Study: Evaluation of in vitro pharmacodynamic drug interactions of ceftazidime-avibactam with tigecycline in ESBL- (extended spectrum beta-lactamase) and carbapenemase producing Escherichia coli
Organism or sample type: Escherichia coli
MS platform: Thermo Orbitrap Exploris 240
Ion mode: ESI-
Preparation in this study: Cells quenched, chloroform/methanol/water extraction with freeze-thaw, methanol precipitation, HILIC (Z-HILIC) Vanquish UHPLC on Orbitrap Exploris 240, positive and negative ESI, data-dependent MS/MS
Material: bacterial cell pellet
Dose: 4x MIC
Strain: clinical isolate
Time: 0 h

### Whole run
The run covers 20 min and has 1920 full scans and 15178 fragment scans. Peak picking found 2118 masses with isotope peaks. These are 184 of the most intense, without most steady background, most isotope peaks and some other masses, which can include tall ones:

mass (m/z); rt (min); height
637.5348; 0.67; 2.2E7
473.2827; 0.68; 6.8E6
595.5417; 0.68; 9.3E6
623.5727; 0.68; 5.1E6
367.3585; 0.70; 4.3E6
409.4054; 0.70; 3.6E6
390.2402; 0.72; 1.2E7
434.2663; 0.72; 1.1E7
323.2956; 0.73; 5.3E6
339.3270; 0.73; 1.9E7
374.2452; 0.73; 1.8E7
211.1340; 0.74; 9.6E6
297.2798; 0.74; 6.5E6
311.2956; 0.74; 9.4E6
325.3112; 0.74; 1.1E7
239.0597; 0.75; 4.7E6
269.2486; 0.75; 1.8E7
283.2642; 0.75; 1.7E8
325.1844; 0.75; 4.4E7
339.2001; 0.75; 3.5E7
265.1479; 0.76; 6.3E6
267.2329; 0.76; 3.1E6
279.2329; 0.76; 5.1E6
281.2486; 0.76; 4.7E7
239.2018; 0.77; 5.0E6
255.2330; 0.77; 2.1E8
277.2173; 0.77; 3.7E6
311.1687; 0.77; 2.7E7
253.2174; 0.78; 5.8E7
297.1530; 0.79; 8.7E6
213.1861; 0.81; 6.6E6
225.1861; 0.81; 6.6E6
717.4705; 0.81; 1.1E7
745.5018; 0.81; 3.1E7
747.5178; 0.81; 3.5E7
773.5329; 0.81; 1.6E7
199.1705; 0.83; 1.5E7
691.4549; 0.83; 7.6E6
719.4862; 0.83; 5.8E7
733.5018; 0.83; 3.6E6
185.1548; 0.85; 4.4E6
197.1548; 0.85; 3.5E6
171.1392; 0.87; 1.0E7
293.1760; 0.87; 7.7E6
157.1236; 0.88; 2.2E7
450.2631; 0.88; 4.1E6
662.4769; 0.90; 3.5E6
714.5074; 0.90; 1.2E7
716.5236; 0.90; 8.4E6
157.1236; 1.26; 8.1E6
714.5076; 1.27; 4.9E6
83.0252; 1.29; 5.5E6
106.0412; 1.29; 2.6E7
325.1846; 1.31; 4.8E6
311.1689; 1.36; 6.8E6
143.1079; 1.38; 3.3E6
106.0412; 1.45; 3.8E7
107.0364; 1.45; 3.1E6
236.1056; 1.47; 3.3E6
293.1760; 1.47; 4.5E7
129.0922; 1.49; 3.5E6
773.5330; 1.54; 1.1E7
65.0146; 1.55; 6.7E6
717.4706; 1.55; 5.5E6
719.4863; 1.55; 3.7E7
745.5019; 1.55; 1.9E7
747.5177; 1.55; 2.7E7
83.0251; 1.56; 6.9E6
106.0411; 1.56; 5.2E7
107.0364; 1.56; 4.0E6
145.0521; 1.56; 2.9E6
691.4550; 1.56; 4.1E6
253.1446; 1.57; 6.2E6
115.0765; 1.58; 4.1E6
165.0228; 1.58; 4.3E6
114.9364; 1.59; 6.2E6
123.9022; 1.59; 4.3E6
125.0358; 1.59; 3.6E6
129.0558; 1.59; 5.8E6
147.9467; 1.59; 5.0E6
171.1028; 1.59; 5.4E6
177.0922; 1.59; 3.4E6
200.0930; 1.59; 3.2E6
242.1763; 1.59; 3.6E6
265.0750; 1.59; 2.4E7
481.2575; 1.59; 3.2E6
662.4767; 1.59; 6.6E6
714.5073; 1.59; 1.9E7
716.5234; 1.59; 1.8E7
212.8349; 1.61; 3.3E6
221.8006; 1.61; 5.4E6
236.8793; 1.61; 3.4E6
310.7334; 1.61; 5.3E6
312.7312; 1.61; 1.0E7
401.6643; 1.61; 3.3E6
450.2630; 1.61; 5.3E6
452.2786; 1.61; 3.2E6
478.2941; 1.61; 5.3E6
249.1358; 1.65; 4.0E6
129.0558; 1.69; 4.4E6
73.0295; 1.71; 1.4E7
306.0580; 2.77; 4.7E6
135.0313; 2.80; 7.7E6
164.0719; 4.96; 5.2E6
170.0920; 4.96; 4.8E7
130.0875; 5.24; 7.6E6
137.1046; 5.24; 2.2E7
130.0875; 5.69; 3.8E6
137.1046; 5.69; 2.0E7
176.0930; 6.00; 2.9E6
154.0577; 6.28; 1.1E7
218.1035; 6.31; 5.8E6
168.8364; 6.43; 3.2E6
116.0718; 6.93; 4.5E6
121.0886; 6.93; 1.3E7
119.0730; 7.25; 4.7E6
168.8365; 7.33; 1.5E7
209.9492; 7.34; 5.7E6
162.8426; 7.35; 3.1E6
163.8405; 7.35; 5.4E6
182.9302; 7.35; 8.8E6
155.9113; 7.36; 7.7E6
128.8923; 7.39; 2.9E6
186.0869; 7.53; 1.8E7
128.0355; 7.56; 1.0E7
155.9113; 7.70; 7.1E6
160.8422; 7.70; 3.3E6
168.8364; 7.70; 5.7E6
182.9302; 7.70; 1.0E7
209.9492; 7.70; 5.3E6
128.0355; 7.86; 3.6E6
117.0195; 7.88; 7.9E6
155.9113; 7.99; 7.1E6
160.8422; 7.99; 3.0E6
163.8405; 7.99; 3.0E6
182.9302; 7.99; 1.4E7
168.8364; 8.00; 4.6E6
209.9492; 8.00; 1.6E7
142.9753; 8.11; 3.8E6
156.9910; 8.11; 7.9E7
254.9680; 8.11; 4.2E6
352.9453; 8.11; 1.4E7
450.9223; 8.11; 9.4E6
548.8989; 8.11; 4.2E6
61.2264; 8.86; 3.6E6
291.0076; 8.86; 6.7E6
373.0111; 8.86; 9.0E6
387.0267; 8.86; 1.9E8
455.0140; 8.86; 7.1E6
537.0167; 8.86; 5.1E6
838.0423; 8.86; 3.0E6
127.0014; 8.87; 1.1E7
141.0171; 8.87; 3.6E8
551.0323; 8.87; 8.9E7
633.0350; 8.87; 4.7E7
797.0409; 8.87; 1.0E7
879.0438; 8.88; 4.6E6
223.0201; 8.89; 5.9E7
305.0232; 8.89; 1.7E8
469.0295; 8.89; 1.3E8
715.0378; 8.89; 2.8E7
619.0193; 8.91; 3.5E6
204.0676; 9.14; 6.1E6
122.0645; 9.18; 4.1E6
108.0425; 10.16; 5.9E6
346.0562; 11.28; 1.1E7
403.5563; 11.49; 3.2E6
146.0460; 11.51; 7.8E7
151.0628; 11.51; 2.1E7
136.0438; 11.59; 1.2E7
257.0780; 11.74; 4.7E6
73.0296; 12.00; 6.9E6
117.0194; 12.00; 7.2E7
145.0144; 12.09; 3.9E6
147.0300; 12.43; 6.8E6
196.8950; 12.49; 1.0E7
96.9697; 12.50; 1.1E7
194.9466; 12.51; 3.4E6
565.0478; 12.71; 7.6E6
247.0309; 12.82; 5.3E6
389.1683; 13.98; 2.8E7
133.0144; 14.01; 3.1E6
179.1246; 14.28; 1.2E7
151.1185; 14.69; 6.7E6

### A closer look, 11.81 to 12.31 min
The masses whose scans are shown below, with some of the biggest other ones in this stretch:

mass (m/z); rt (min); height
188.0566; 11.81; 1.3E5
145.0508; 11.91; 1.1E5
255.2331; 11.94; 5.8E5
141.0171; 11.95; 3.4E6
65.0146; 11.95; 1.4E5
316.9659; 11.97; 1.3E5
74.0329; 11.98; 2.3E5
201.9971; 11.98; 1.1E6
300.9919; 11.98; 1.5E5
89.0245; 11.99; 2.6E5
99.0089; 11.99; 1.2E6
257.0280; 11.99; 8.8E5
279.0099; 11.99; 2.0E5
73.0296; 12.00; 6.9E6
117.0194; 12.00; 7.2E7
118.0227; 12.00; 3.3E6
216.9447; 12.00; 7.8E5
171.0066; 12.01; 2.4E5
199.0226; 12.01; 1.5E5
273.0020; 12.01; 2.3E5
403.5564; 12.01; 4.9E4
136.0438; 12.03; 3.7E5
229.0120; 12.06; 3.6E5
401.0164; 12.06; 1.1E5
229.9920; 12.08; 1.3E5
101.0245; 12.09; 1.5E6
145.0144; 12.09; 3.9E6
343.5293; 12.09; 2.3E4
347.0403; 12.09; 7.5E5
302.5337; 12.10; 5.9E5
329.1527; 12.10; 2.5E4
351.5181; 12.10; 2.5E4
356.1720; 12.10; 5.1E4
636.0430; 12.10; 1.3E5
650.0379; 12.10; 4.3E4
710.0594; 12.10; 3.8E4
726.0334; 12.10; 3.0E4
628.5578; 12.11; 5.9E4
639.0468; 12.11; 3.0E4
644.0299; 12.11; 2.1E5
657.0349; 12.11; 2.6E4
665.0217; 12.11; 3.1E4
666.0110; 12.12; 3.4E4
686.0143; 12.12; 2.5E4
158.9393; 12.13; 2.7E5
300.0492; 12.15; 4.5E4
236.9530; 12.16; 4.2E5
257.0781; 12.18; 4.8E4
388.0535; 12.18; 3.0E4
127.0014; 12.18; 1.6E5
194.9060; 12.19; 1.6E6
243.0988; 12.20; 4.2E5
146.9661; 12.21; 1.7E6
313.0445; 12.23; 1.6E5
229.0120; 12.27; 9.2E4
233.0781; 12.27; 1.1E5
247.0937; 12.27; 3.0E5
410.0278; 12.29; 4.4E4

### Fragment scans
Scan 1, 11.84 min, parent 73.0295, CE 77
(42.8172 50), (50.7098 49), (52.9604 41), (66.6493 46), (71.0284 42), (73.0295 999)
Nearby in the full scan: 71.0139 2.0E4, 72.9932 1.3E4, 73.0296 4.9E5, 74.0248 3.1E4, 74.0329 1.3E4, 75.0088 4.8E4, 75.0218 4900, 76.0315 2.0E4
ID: Ion formula probably C3H5O2-. A better scan would help confirm this.

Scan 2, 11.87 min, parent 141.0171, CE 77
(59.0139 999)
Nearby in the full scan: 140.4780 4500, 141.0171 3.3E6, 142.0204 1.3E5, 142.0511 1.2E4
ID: Ion formula probably C4H6NaO4-. Another ion of the same compound would help confirm this. Estimated probability 0.84.
Assigned peaks: m/z 59.0139 C2H3O2- (loss of C2H3NaO2)

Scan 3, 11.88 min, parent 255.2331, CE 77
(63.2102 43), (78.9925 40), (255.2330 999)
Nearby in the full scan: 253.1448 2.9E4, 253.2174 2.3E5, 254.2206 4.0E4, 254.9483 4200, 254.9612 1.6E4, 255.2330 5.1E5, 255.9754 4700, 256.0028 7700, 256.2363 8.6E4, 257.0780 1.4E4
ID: Composition C16H31O2-; not identified further. A better scan would help confirm this.

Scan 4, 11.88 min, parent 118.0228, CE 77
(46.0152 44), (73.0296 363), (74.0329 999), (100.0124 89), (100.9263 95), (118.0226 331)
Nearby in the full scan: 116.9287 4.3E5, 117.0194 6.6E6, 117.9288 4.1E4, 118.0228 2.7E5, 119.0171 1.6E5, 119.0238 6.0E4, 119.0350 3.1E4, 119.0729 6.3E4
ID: Composition C4H5O4-; not identified further. What was isolated is the M+1 isotope of that ion.

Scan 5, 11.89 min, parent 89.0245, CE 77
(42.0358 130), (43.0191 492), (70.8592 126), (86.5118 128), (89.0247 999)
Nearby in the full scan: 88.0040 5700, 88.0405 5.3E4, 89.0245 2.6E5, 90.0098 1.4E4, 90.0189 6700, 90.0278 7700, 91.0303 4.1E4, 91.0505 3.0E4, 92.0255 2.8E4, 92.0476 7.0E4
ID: Composition C3H5O3-; not identified further. A better scan would help confirm this. Estimated probability 0.98.
Assigned peaks: m/z 43.0191 C2H3O- (loss of CH2O2) | m/z 89.0247 C3H5O3- precursor

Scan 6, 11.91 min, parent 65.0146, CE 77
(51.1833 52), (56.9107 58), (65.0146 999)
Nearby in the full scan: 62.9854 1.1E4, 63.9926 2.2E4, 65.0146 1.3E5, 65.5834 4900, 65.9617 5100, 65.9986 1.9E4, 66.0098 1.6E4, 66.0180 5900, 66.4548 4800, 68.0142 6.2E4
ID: Ion formula probably C3HN2-. Possibly formed in the source.

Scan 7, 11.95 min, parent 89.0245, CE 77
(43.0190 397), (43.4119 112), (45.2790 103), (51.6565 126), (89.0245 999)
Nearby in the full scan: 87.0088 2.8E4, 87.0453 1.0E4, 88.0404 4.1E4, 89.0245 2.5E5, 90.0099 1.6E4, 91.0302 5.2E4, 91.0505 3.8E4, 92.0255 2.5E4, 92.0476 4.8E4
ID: Composition C3H5O3-; not identified further. A better scan would help confirm this. Estimated probability 0.98.
Assigned peaks: m/z 43.0190 C2H3O- (loss of CH2O2) | m/z 89.0245 C3H5O3- precursor

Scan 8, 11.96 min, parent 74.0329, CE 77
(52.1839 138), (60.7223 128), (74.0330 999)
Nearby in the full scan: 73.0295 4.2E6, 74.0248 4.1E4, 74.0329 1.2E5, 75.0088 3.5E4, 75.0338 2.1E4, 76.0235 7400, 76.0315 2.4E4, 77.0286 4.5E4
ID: Ion formula probably C3H5O2-. What was isolated is the M+1 isotope of that ion.

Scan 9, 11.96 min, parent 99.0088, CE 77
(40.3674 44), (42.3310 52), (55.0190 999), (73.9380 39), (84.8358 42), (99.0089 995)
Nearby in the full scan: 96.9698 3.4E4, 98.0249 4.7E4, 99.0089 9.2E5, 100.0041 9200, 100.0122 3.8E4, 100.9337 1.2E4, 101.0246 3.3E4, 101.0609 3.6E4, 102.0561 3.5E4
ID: Ion C4H3O3-, likely [M-H]- of C4H4O3; structure open. A better scan would help confirm this. Estimated probability 0.90.
Assigned peaks: m/z 55.0190 C3H3O- (loss of CO2) | m/z 99.0089 C4H3O3- precursor

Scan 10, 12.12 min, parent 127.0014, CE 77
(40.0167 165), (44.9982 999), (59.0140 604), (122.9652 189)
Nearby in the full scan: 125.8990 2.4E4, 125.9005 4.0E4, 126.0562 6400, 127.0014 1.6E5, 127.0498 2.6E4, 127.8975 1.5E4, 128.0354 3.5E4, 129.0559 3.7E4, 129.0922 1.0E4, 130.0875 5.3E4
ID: Probably not a sample metabolite as such: salt cluster ion, C3H4O4Na-. Estimated probability 0.97.

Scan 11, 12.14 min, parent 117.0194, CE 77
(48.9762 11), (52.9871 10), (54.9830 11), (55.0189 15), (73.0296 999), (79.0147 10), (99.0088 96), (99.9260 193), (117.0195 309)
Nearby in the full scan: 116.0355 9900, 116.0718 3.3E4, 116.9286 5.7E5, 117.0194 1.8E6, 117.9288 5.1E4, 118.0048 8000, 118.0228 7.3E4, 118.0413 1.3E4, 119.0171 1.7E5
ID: [M-H]- of C4H6O4; best candidate, uncertain: Succinic acid, O=C(O)CCC(=O)O. Estimated probability 0.60.
Assigned peaks: m/z 73.0296 C3H5O2- (loss of CO2) | m/z 99.0088 C4H3O3- (loss of H2O) | m/z 117.0195 C4H5O4- precursor
Possible structures for C4H6O4 [M-H]- (probability): 60% Succinic acid, O=C(O)CCC(=O)O | 40% other

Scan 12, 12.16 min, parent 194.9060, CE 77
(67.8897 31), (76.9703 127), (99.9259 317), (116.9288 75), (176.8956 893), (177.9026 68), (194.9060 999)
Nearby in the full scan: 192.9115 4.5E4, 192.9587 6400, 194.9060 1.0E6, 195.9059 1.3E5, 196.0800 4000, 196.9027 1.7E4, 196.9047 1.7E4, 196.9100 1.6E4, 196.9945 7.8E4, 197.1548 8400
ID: Likely inorganic or metal-containing ion. Estimated probability 0.80.

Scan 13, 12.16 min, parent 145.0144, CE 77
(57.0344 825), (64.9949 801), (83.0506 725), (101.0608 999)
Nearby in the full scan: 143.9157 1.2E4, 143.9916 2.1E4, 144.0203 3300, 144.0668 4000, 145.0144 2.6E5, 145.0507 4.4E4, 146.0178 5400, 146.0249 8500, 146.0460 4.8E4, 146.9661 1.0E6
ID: Composition C5H5O5-; not identified further. Much of the strong signal is not assigned to this ion.

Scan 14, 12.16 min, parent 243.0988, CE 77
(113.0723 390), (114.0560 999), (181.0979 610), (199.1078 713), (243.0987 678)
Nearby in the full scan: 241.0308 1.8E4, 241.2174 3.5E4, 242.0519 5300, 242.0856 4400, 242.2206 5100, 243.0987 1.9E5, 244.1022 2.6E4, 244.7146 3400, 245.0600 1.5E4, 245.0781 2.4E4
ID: [M-H]- of C10H16N2O5; a weak lead is Prolylglutamic acid, O=C(O)CCC(NC(=O)C1CCCN1)C(=O)O or something close to it. Estimated probability 0.54. Class: Carboxylic acids and derivatives.
Assigned peaks: m/z 113.0723 C5H9N2O- (loss of C5H6O4) | m/z 114.0560 C5H8NO2- (loss of C5H7NO3) | m/z 181.0979 C9H13N2O2- (loss of CH2O3) | m/z 243.0987 C10H15N2O5- precursor

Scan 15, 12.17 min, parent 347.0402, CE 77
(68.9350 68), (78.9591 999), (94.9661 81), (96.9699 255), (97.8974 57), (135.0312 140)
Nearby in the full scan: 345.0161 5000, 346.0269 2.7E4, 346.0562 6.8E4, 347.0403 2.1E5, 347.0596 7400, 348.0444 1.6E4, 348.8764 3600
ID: Likely Inosine-5'-monophosphate, O=c1nc[nH]c2c1ncn2C1OC(COP(=O)(O)O)C(O)C1O (C10H13N4O8P, [M-H]-). Estimated probability 0.90. Class: Purine nucleotides.
Assigned peaks: m/z 78.9591 O3P- metaphosphate | m/z 96.9699 H2O4P- dihydrogen phosphate | m/z 135.0312 C5H3N4O-
Possible structures for C10H13N4O8P [M-H]- (probability): 90% Inosine-5'-monophosphate, O=c1nc[nH]c2c1ncn2C1OC(COP(=O)(O)O)C(O)C1O | 10% other

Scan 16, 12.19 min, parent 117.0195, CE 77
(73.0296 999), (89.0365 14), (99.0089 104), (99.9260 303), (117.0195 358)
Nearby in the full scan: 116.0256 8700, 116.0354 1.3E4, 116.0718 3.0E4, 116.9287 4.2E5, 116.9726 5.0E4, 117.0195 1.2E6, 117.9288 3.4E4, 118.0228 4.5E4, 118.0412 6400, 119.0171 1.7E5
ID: [M-H]- of C4H6O4; best candidate, uncertain: Succinic acid, O=C(O)CCC(=O)O. Estimated probability 0.60.
Assigned peaks: m/z 73.0296 C3H5O2- (loss of CO2) | m/z 99.0089 C4H3O3- (loss of H2O) | m/z 117.0195 C4H5O4- precursor
Possible structures for C4H6O4 [M-H]- (probability): 60% Succinic acid, O=C(O)CCC(=O)O | 40% other

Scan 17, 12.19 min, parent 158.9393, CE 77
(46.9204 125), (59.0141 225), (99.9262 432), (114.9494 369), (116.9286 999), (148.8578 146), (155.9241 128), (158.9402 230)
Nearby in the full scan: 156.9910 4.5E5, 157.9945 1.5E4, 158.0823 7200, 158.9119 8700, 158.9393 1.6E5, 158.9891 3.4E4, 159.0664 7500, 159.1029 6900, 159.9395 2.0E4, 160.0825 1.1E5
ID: Likely inorganic or metal-containing ion. Estimated probability 0.80.

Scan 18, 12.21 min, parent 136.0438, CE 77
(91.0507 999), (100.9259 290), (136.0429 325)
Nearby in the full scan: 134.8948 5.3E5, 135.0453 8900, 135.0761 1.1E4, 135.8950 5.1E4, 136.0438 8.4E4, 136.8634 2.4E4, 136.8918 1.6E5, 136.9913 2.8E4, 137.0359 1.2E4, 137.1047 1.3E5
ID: Ion formula probably C4H10NO2S-. A better scan would help confirm this.

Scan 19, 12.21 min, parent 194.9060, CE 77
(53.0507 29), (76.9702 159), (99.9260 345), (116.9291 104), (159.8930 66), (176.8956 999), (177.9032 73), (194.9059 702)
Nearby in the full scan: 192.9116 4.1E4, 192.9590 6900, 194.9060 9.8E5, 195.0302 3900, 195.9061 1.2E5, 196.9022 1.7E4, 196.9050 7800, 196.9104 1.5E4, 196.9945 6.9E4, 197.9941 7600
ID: Likely inorganic or metal-containing ion. Estimated probability 0.80.

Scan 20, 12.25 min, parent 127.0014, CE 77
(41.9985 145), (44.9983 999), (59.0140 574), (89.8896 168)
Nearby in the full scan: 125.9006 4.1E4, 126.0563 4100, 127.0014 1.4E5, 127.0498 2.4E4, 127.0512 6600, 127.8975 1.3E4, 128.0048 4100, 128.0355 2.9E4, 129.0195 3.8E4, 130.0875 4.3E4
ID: Probably not a sample metabolite as such: salt cluster ion, C3H4O4Na-. Estimated probability 0.97.

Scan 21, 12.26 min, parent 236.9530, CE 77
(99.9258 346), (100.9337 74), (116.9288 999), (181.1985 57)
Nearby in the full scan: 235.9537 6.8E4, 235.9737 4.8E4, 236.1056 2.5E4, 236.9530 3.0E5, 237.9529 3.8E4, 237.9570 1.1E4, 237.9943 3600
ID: Likely inorganic or metal-containing ion. A better scan would help confirm this. Estimated probability 0.78.

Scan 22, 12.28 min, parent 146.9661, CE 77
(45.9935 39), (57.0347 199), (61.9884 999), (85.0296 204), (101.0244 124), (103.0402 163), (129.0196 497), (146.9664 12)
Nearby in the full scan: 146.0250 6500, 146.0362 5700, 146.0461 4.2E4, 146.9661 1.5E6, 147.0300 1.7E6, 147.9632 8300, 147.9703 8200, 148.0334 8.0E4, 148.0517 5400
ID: No confident match or formula. The spectrum may be mixed.

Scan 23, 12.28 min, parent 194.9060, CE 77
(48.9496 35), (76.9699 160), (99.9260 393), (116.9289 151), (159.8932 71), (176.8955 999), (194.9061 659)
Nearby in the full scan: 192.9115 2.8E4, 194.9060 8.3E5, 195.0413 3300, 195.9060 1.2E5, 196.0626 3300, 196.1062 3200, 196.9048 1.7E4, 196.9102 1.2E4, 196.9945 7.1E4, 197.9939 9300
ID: Likely inorganic or metal-containing ion. Estimated probability 0.80.

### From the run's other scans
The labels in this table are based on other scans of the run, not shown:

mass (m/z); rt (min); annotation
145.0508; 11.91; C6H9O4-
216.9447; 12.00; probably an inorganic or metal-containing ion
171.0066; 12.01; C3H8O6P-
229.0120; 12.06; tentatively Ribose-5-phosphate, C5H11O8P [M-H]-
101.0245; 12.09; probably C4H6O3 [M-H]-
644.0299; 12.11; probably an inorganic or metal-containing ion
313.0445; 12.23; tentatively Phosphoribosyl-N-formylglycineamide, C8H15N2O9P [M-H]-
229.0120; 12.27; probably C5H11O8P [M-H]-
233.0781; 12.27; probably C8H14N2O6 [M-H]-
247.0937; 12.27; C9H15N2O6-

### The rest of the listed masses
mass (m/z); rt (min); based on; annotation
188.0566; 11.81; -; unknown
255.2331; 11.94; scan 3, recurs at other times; probably C16H31O2- (perhaps background, or a peak's tail)
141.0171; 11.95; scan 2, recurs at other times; tentatively C4H6NaO4- (perhaps background, or a peak's tail)
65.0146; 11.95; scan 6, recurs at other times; tentatively C3HN2- (perhaps background, or a peak's tail)
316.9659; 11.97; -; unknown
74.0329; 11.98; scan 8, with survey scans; probably an isotope peak of 73.0296
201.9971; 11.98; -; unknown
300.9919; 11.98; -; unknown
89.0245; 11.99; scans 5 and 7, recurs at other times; probably C3H5O3- (perhaps background, or a peak's tail)
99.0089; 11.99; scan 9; probably C4H4O3 [M-H]-
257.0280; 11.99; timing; probably [2M+Na-2H]- of the molecule that gives 117.0194 (tentatively Succinic acid)
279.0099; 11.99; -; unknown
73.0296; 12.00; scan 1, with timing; C3H5O2-, probably an in-source fragment of the molecule that gives 117.0194 (tentatively Succinic acid)
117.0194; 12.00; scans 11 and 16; tentatively Succinic acid, C4H6O4 [M-H]-
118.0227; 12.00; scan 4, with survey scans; probably an isotope peak of 117.0194
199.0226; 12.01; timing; probably [M-H+CH3COONa]- of the molecule that gives 117.0194 (tentatively Succinic acid)
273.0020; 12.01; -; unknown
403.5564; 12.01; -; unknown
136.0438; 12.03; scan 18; tentatively C4H10NO2S-
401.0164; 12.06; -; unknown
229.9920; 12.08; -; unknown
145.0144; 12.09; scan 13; probably C5H5O5- (the spectrum may be mixed)
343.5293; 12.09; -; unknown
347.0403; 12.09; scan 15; likely Inosine-5'-monophosphate, C10H13N4O8P [M-H]-
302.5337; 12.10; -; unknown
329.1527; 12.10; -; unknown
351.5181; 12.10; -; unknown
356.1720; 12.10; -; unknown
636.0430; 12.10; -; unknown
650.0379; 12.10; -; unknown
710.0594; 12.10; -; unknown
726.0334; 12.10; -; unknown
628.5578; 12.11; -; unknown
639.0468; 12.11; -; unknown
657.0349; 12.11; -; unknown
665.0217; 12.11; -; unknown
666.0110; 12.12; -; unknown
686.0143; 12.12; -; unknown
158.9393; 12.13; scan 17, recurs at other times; probably an inorganic or metal-containing ion (perhaps background, or a peak's tail)
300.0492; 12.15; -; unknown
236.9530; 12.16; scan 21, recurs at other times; probably an inorganic or metal-containing ion (perhaps background, or a peak's tail)
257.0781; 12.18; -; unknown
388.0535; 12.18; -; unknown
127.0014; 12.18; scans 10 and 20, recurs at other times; probably a salt cluster ion (perhaps background, or a peak's tail)
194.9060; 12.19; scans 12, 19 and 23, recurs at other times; probably an inorganic or metal-containing ion (perhaps background, or a peak's tail)
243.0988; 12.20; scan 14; tentatively Prolylglutamic acid or an isomer, C10H16N2O5 [M-H]-
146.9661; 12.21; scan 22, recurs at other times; unknown (perhaps background, or a peak's tail)
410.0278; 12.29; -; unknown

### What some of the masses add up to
- At 12.00 min, 4 masses probably come from one molecule, tentatively Succinic acid (C4H6O4): 117.0194 [M-H]-, 199.0226 [M-H+CH3COONa]-, 257.0280 [2M+Na-2H]- and 73.0296 fragment.